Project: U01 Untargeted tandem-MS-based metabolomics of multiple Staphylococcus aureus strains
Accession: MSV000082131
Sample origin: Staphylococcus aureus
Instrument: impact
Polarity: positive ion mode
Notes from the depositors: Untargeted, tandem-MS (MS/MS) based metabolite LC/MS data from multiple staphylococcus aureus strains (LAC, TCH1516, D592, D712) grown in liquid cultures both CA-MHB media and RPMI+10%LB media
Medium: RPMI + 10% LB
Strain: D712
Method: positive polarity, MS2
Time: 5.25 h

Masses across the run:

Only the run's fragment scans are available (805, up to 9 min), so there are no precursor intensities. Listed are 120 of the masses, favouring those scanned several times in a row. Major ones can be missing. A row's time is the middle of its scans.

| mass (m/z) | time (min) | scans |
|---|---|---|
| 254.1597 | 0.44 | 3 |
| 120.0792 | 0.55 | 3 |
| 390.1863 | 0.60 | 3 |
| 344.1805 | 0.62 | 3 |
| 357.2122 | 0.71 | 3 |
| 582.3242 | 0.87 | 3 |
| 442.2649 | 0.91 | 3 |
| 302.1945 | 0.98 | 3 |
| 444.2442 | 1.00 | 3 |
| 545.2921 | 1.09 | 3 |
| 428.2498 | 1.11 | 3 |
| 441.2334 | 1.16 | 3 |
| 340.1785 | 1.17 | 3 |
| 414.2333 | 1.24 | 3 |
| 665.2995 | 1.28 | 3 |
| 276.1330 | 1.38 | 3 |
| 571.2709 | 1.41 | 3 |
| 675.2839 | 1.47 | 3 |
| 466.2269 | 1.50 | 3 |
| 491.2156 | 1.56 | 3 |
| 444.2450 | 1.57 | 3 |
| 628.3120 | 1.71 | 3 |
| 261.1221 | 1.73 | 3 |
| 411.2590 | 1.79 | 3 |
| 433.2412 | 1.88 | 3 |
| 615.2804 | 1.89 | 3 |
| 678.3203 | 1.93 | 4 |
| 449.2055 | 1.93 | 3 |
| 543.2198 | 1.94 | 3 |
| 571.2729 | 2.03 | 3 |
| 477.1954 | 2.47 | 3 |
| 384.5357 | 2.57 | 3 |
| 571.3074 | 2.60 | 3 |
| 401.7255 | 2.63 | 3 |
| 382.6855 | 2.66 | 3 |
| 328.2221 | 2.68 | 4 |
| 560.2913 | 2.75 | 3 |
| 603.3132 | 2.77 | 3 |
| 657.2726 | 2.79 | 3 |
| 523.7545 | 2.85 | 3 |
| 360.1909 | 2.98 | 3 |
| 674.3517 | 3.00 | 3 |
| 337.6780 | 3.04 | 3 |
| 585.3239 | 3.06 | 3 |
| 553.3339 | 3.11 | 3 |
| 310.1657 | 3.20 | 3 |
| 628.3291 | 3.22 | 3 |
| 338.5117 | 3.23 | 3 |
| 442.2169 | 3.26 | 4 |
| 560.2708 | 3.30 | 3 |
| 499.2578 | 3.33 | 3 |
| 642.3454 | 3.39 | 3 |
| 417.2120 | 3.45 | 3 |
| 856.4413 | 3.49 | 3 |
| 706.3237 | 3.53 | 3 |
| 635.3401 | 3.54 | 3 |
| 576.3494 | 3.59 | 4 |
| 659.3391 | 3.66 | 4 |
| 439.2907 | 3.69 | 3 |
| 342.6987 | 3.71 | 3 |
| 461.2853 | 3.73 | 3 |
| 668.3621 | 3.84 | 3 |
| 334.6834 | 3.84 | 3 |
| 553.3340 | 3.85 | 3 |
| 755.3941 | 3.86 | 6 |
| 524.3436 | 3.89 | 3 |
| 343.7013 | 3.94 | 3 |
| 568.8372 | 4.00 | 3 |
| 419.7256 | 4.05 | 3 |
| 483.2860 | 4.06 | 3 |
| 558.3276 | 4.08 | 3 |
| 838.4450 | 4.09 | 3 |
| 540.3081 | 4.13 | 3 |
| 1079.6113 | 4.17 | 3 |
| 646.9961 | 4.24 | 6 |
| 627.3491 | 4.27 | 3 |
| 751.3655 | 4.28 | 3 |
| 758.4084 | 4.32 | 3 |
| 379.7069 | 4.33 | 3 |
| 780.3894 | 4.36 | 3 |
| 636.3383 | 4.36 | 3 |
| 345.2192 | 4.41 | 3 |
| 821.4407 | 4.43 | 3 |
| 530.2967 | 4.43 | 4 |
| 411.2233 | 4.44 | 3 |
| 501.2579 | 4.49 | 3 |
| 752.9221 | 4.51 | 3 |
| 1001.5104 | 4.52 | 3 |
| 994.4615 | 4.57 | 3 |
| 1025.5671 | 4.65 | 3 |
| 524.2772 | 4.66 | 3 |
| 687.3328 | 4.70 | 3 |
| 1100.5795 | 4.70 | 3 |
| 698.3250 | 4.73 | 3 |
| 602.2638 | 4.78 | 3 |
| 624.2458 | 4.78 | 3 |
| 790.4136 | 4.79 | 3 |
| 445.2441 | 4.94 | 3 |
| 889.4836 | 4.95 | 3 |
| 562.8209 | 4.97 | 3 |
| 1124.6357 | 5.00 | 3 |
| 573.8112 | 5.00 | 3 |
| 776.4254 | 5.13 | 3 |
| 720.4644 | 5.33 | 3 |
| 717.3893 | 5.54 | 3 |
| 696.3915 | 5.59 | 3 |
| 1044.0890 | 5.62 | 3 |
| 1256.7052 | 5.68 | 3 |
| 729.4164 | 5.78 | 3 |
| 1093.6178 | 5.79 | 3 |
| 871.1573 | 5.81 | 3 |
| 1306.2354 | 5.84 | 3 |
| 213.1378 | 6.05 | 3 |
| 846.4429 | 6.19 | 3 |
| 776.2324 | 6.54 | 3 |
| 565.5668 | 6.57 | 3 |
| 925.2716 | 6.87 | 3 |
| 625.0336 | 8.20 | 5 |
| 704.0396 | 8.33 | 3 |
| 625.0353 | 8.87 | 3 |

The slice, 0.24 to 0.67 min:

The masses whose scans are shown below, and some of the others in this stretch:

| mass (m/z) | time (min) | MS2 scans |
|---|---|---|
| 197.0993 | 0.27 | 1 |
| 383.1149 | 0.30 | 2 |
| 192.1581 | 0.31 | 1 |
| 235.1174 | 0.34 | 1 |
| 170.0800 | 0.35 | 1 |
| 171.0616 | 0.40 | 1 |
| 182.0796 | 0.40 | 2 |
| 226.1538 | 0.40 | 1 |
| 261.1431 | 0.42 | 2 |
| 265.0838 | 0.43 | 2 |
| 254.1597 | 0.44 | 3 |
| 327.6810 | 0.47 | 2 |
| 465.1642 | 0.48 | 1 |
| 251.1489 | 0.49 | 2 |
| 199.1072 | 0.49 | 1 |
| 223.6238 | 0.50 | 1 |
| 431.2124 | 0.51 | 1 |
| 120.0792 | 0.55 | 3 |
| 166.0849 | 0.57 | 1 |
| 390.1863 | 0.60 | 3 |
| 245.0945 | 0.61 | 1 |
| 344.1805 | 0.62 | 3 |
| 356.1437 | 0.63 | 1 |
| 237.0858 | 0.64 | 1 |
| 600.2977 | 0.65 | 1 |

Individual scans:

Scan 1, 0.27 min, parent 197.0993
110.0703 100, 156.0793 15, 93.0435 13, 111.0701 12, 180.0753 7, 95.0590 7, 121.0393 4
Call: Tentative formulas, best first: C6H14N4NaO2+ 0.19; C11H17OS+ 0.10. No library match.

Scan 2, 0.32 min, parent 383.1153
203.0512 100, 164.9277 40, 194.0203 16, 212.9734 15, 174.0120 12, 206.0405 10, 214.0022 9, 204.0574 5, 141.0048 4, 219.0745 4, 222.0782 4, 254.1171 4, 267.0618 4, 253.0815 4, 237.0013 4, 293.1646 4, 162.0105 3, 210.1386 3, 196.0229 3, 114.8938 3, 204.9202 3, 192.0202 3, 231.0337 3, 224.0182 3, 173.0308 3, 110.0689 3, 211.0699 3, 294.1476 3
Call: Best ion formula, uncertain: C12H24NaO12+. (p = 0.66).
Peak assignments: 203.0512 = C6H12NaO6+

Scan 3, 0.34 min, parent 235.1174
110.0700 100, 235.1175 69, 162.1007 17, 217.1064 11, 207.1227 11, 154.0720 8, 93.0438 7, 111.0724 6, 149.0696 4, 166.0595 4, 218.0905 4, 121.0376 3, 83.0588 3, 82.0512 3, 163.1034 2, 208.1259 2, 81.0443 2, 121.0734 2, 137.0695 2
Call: Composition C11H15N4O2+; not identified further. (p = 1.00). Likely class: Carboxylic acids and derivatives.
Peak assignments: 93.0438 = C5H5N2+ | 110.0700 = C5H8N3+ | 149.0696 = C8H9N2O+ | 162.1007 = C9H12N3+ | 207.1227 = C10H15N4O+ | 217.1064 = C11H13N4O+ | 235.1175 = C11H15N4O2+ precursor

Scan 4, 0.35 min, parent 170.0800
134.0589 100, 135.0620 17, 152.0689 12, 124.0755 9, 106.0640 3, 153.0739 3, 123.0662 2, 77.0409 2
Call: C8H11NO3, seen as [M+H]+. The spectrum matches pyridoxine, n1cc(CO)c(CO)c(O)c1C (MSI level 2).
Peak assignments: 106.0640 = C7H8N+ | 124.0755 = C7H10NO+ | 134.0589 = C8H8NO+ | 152.0689 = C8H10NO2+

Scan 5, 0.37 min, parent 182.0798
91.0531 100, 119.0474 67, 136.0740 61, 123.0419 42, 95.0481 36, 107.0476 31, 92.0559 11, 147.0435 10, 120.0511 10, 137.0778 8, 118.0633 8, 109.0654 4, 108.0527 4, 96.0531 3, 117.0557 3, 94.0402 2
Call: Neutral formula C9H11NO3 ([M+H]+); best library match Tyrosine, SMILES NC(Cc1ccc(O)cc1)C(=O)O.
Peak assignments: 91.0531 = C7H7+ benzyl/tropylium | 95.0481 = C6H7O+ | 107.0476 = C7H7O+ hydroxybenzyl | 118.0633 = C8H8N+ | 119.0474 = C8H7O+ | 123.0419 = C7H7O2+ | 136.0740 = C8H10NO+ tyrosine immonium | 147.0435 = C9H7O2+

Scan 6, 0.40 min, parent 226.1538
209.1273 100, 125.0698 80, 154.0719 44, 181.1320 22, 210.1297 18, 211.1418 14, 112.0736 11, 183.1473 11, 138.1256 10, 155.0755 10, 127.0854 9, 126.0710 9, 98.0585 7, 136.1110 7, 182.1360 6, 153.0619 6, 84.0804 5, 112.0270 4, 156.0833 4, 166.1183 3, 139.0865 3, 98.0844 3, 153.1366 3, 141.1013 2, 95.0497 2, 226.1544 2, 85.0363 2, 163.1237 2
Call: Likely formula C11H19N3O2 ([M+H]+, ion C11H20N3O2+). (p = 0.88). Likely class: Carboxylic acids and derivatives.
Peak assignments: 84.0804 = C5H10N+ | 98.0585 = C5H8NO+ | 112.0736 = C6H10NO+ | 125.0698 = C6H9N2O+ | 127.0854 = C6H11N2O+ | 136.1110 = C9H14N+ | 138.1256 = C9H16N+ | 181.1320 = C10H17N2O+ | 183.1473 = C10H19N2O+ | 209.1273 = C11H17N2O2+ | 226.1544 = C11H20N3O2+ precursor
Chance of each structure for C11H19N3O2 [M+H]+: NCCCCC1NC(=O)C2CCCN2C1=O (0.39) | none of these (0.61)

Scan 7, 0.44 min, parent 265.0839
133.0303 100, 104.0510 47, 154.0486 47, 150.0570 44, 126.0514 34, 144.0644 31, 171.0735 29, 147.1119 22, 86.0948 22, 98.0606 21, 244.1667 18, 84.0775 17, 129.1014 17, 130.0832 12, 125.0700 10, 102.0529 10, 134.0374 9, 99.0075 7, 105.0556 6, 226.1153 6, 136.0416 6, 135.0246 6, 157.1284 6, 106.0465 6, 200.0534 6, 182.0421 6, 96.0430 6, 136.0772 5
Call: Tentatively CSCCC(NC(=O)CC(N)C(=O)O)C(=O)O or a related isomer (C9H16N2O5S, [M+H]+). (p = 0.51).
Peak assignments: 86.0948 = C5H12N+ | 96.0430 = C5H6NO+ | 99.0075 = C4H3O3+ | 102.0529 = C4H8NO2+ | 104.0510 = C4H10NS+ | 125.0700 = C6H9N2O+ | 129.1014 = C6H13N2O+ | 133.0303 = C5H9O2S+ | 135.0246 = C8H7S+ | 136.0416 = C4H10NO2S+ | 136.0772 = C5H14NOS+ | 144.0644 = C6H10NO3+ | 147.1119 = C6H15N2O2+ | 150.0570 = C5H12NO2S+ | 154.0486 = C7H8NO3+ | 171.0735 = C7H11N2O3+ | 182.0421 = C8H8NO4+ | 200.0534 = C8H10NO5+
Chance of each structure for C9H16N2O5S [M+H]+: CSCCC(NC(=O)CC(N)C(=O)O)C(=O)O (0.41) | Asp-Met, CSCCC(NC(=O)C(N)CC(=O)O)C(=O)O (0.04) | none of these (0.55)

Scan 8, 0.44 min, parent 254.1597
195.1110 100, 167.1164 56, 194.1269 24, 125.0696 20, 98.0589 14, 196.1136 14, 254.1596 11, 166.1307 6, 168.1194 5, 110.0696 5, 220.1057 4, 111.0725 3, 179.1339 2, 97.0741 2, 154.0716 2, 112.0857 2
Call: Tentatively Verpacamide A, NC(N)=NCCCC1NC(=O)C2CCCN2C1=O or a related isomer (C11H19N5O2, [M+H]+). (p = 0.57).
Peak assignments: 98.0589 = C5H8NO+ | 110.0696 = C5H8N3+ | 125.0696 = C6H9N2O+ | 167.1164 = C9H15N2O+ | 194.1269 = C10H16N3O+ | 195.1110 = C10H15N2O2+ | 254.1596 = C11H20N5O2+ precursor

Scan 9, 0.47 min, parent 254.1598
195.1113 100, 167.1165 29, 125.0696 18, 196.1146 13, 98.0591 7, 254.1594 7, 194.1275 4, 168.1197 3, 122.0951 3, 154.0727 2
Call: Tentatively Verpacamide A, NC(N)=NCCCC1NC(=O)C2CCCN2C1=O or a related isomer (C11H19N5O2, [M+H]+). (p = 0.68). Likely class: Carboxylic acids and derivatives.
Peak assignments: 98.0591 = C5H8NO+ | 125.0696 = C6H9N2O+ | 167.1165 = C9H15N2O+ | 194.1275 = C10H16N3O+ | 195.1113 = C10H15N2O2+ | 254.1594 = C11H20N5O2+ precursor

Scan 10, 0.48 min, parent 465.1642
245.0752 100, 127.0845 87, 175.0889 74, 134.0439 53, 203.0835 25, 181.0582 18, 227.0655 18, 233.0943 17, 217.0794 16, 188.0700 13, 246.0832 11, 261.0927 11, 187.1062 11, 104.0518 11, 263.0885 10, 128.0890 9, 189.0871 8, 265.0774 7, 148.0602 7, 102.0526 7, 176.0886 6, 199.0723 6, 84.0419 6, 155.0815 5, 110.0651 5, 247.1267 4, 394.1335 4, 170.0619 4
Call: Likely formula C17H28N4O9S ([M+H]+, ion C17H29N4O9S+). (p = 0.98). Likely class: Polypeptides.
Peak assignments: 104.0518 = C4H10NS+ | 127.0845 = C6H11N2O+ | 134.0439 = C4H8NO4+ | 148.0602 = C5H10NO4+ | 170.0619 = C8H12NOS+ | 175.0889 = C7H15N2OS+ | 181.0582 = C8H9N2O3+ | 187.1062 = C8H15N2O3+ | 188.0700 = C11H10NO2+ | 217.0794 = C8H13N2O5+ | 245.0752 = C9H13N2O6+ | 246.0832 = C12H12N3O3+ | 247.1267 = C10H19N2O5+ | 263.0885 = C14H15O5+
Chance of each structure for C17H28N4O9S [M+H]+: CSCCC(NC(=O)C(C)N)C(=O)NC(CCC(=O)O)C(=O)NC(CC(=O)O)C(=O)O (in silico) (0.22) | none of these (0.78)

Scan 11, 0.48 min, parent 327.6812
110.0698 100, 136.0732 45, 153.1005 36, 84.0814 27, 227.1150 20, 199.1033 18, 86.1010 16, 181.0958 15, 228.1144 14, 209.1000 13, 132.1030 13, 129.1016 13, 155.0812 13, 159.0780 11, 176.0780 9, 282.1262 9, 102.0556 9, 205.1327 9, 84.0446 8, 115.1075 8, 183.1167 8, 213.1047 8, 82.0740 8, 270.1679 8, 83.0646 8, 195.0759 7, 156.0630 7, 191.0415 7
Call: Small ions: 84.0446 C4H6NO+. Formula: undetermined. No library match.

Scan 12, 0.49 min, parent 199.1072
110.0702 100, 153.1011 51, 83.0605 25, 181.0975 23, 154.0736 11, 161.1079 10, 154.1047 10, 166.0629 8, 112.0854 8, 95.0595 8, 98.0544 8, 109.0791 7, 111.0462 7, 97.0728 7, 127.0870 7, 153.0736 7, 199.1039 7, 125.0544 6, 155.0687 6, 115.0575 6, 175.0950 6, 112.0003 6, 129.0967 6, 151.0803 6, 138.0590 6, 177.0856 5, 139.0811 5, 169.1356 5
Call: Likely formula C9H14N2O3 ([M+H]+, ion C9H15N2O3+). (p = 0.92).
Peak assignments: 83.0605 = C4H7N2+ | 95.0595 = C5H7N2+ | 153.1011 = C8H13N2O+ | 155.0687 = C8H11O3+ | 199.1039 = C9H15N2O3+ precursor

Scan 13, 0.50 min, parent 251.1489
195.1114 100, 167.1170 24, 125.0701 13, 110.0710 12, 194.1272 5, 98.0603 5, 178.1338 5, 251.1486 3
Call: Likely formula C12H18N4O2 ([M+H]+, ion C12H19N4O2+). (p = 0.84). Likely class: Carboxylic acids and derivatives.
Peak assignments: 98.0603 = C5H8NO+ | 110.0710 = C5H8N3+ | 125.0701 = C6H9N2O+ | 167.1170 = C9H15N2O+ | 194.1272 = C10H16N3O+ | 195.1114 = C10H15N2O2+ | 251.1486 = C12H19N4O2+ precursor
Chance of each structure for C12H18N4O2 [M+H]+: Cyclo(histidyl-leucyl), CC(C)CC1NC(=O)C(Cc2cnc[nH]2)NC1=O (0.37) | none of these (0.63)

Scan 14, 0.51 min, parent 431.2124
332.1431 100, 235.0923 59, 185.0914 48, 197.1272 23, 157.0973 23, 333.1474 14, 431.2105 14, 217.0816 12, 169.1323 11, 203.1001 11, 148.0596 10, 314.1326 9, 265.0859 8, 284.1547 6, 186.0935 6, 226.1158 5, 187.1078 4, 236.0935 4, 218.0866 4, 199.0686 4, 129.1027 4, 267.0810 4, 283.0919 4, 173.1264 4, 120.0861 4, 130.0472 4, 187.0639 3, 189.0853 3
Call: Likely formula C18H30N4O8 ([M+H]+, ion C18H31N4O8+). (p = 0.92). Likely class: Polypeptides.
Peak assignments: 148.0596 = C5H10NO4+ | 169.1323 = C9H17N2O+ | 185.0914 = C8H13N2O3+ | 197.1272 = C10H17N2O2+ | 203.1001 = C8H15N2O4+ | 226.1158 = C10H16N3O3+ | 314.1326 = C13H20N3O6+ | 332.1431 = C13H22N3O7+ | 431.2105 = C18H31N4O8+ precursor
Chance of each structure for C18H30N4O8 [M+H]+: CC(C)C(N)C(=O)N1CCCC1C(=O)NC(CO)C(=O)NC(CCC(=O)O)C(=O)O (in silico) (0.19) | none of these (0.81)

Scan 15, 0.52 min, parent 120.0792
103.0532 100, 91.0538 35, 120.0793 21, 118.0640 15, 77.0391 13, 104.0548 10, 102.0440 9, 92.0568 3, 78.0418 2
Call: Composition C8H10N+; not identified further. (p = 1.00).
Peak assignments: 77.0391 = C6H5+ | 91.0538 = C7H7+ | 103.0532 = C8H7+ | 120.0793 = C8H10N+ precursor

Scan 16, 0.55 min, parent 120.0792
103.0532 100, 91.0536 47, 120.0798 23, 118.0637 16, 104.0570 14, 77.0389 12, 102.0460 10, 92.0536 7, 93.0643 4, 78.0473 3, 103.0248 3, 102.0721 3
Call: Small ions: 118.0637 C8H8N+, 103.0532 C8H7+, 91.0536 C7H7+, 77.0389 C6H5+. Formula: undetermined. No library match.

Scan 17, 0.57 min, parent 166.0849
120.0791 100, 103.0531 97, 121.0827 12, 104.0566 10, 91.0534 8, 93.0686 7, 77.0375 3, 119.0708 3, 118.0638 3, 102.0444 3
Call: Phenylalanine, C9H11NO2, [M+H]+, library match (level 2). SMILES NC(Cc1ccccc1)C(=O)O. (Carboxylic acids and derivatives).
Peak assignments: 91.0534 = C7H7+ benzyl/tropylium | 93.0686 = C7H9+ | 103.0531 = C8H7+ | 120.0791 = C8H10N+ phenylalanine immonium

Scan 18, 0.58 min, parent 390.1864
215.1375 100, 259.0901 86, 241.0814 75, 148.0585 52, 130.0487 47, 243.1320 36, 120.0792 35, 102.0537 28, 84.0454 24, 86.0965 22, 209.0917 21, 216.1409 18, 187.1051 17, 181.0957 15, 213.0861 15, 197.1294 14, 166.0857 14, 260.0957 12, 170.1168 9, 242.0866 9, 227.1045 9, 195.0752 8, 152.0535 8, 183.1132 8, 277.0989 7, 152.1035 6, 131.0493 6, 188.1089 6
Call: Tentatively Leu-Glu-Glu, CC(C)CC(N)C(=O)NC(CCC(=O)O)C(=O)NC(CCC(=O)O)C(=O)O or a related isomer (C16H27N3O8, [M+H]+). (p = 0.50).
Peak assignments: 86.0965 = C5H12N+ | 102.0537 = C4H8NO2+ | 120.0792 = C8H10N+ | 130.0487 = C5H8NO3+ | 148.0585 = C5H10NO4+ | 152.0535 = C4H10NO5+ | 166.0857 = C9H12NO2+ | 170.1168 = C9H16NO2+ | 181.0957 = C9H13N2O2+ | 187.1051 = C8H15N2O3+ | 195.0752 = C9H11N2O3+ | 197.1294 = C15H17+ | 209.0917 = C10H13N2O3+ | 213.0861 = C9H13N2O4+ | 215.1375 = C10H19N2O3+ | 227.1045 = C15H15O2+ | 243.1320 = C11H19N2O4+ | 259.0901 = C10H15N2O6+ | 277.0989 = C10H17N2O7+
Chance of each structure for C16H27N3O8 [M+H]+: Leu-Glu-Glu, CC(C)CC(N)C(=O)NC(CCC(=O)O)C(=O)NC(CCC(=O)O)C(=O)O (0.07) | Ile-Glu-Glu, CCC(C)C(N)C(=O)NC(CCC(=O)O)C(=O)NC(CCC(=O)O)C(=O)O (0.05) | none of these (0.88)

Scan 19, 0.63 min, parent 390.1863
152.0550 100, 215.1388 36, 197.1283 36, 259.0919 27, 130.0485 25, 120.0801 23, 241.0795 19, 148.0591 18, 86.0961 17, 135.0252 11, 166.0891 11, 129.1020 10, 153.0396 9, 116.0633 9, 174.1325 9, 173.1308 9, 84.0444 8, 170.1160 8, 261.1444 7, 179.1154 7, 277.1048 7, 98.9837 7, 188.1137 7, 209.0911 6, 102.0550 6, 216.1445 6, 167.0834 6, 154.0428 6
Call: Best ion formula, uncertain: C16H28N3O8+. (p = 0.68).
Peak assignments: 84.0444 = C4H6NO+ | 86.0961 = C5H12N+ | 102.0550 = C4H8NO2+ | 120.0801 = C8H10N+ | 129.1020 = C6H13N2O+ | 130.0485 = C5H8NO3+ | 148.0591 = C5H10NO4+ | 152.0550 = C4H10NO5+ | 167.0834 = C13H11+ | 170.1160 = C9H16NO2+ | 173.1308 = C13H17+ | 179.1154 = C10H15N2O+ | 209.0911 = C10H13N2O3+ | 241.0795 = C10H13N2O5+ | 277.1048 = C15H17O5+

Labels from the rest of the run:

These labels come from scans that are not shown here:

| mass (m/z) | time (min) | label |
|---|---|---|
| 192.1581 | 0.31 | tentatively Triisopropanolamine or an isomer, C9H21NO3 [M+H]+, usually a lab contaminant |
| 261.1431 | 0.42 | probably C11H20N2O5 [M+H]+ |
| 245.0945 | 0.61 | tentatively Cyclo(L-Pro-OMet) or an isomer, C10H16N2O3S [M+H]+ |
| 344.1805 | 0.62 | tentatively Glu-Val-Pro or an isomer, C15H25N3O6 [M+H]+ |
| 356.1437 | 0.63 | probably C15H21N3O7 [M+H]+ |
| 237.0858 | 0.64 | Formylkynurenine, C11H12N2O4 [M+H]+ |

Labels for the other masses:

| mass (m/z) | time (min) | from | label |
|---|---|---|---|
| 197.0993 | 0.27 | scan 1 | no label |
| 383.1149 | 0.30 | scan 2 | tentatively C12H24NaO12+ |
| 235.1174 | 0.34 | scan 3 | C11H15N4O2+ |
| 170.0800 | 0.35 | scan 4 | putatively pyridoxine, C8H11NO3 [M+H]+ |
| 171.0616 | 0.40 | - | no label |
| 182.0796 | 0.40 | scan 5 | putatively Tyrosine, C9H11NO3 [M+H]+ |
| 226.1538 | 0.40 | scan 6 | probably C11H19N3O2 [M+H]+ |
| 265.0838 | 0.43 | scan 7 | tentatively CSCCC(NC(=O)CC(N)C(=O)O)C(=O)O or an isomer, C9H16N2O5S [M+H]+ |
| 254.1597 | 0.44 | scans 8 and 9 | tentatively Verpacamide A or an isomer, C11H19N5O2 [M+H]+ |
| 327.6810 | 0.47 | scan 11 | no label |
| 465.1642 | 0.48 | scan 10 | probably C17H28N4O9S [M+H]+ |
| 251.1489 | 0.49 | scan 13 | probably C12H18N4O2 [M+H]+ |
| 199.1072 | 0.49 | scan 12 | probably C9H14N2O3 [M+H]+ |
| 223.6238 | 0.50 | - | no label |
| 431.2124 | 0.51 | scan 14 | probably C18H30N4O8 [M+H]+ |
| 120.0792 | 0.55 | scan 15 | C8H10N+ |
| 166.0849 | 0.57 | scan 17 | putatively Phenylalanine, C9H11NO2 [M+H]+ |
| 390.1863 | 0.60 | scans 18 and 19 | tentatively Leu-Glu-Glu or an isomer, C16H27N3O8 [M+H]+ |
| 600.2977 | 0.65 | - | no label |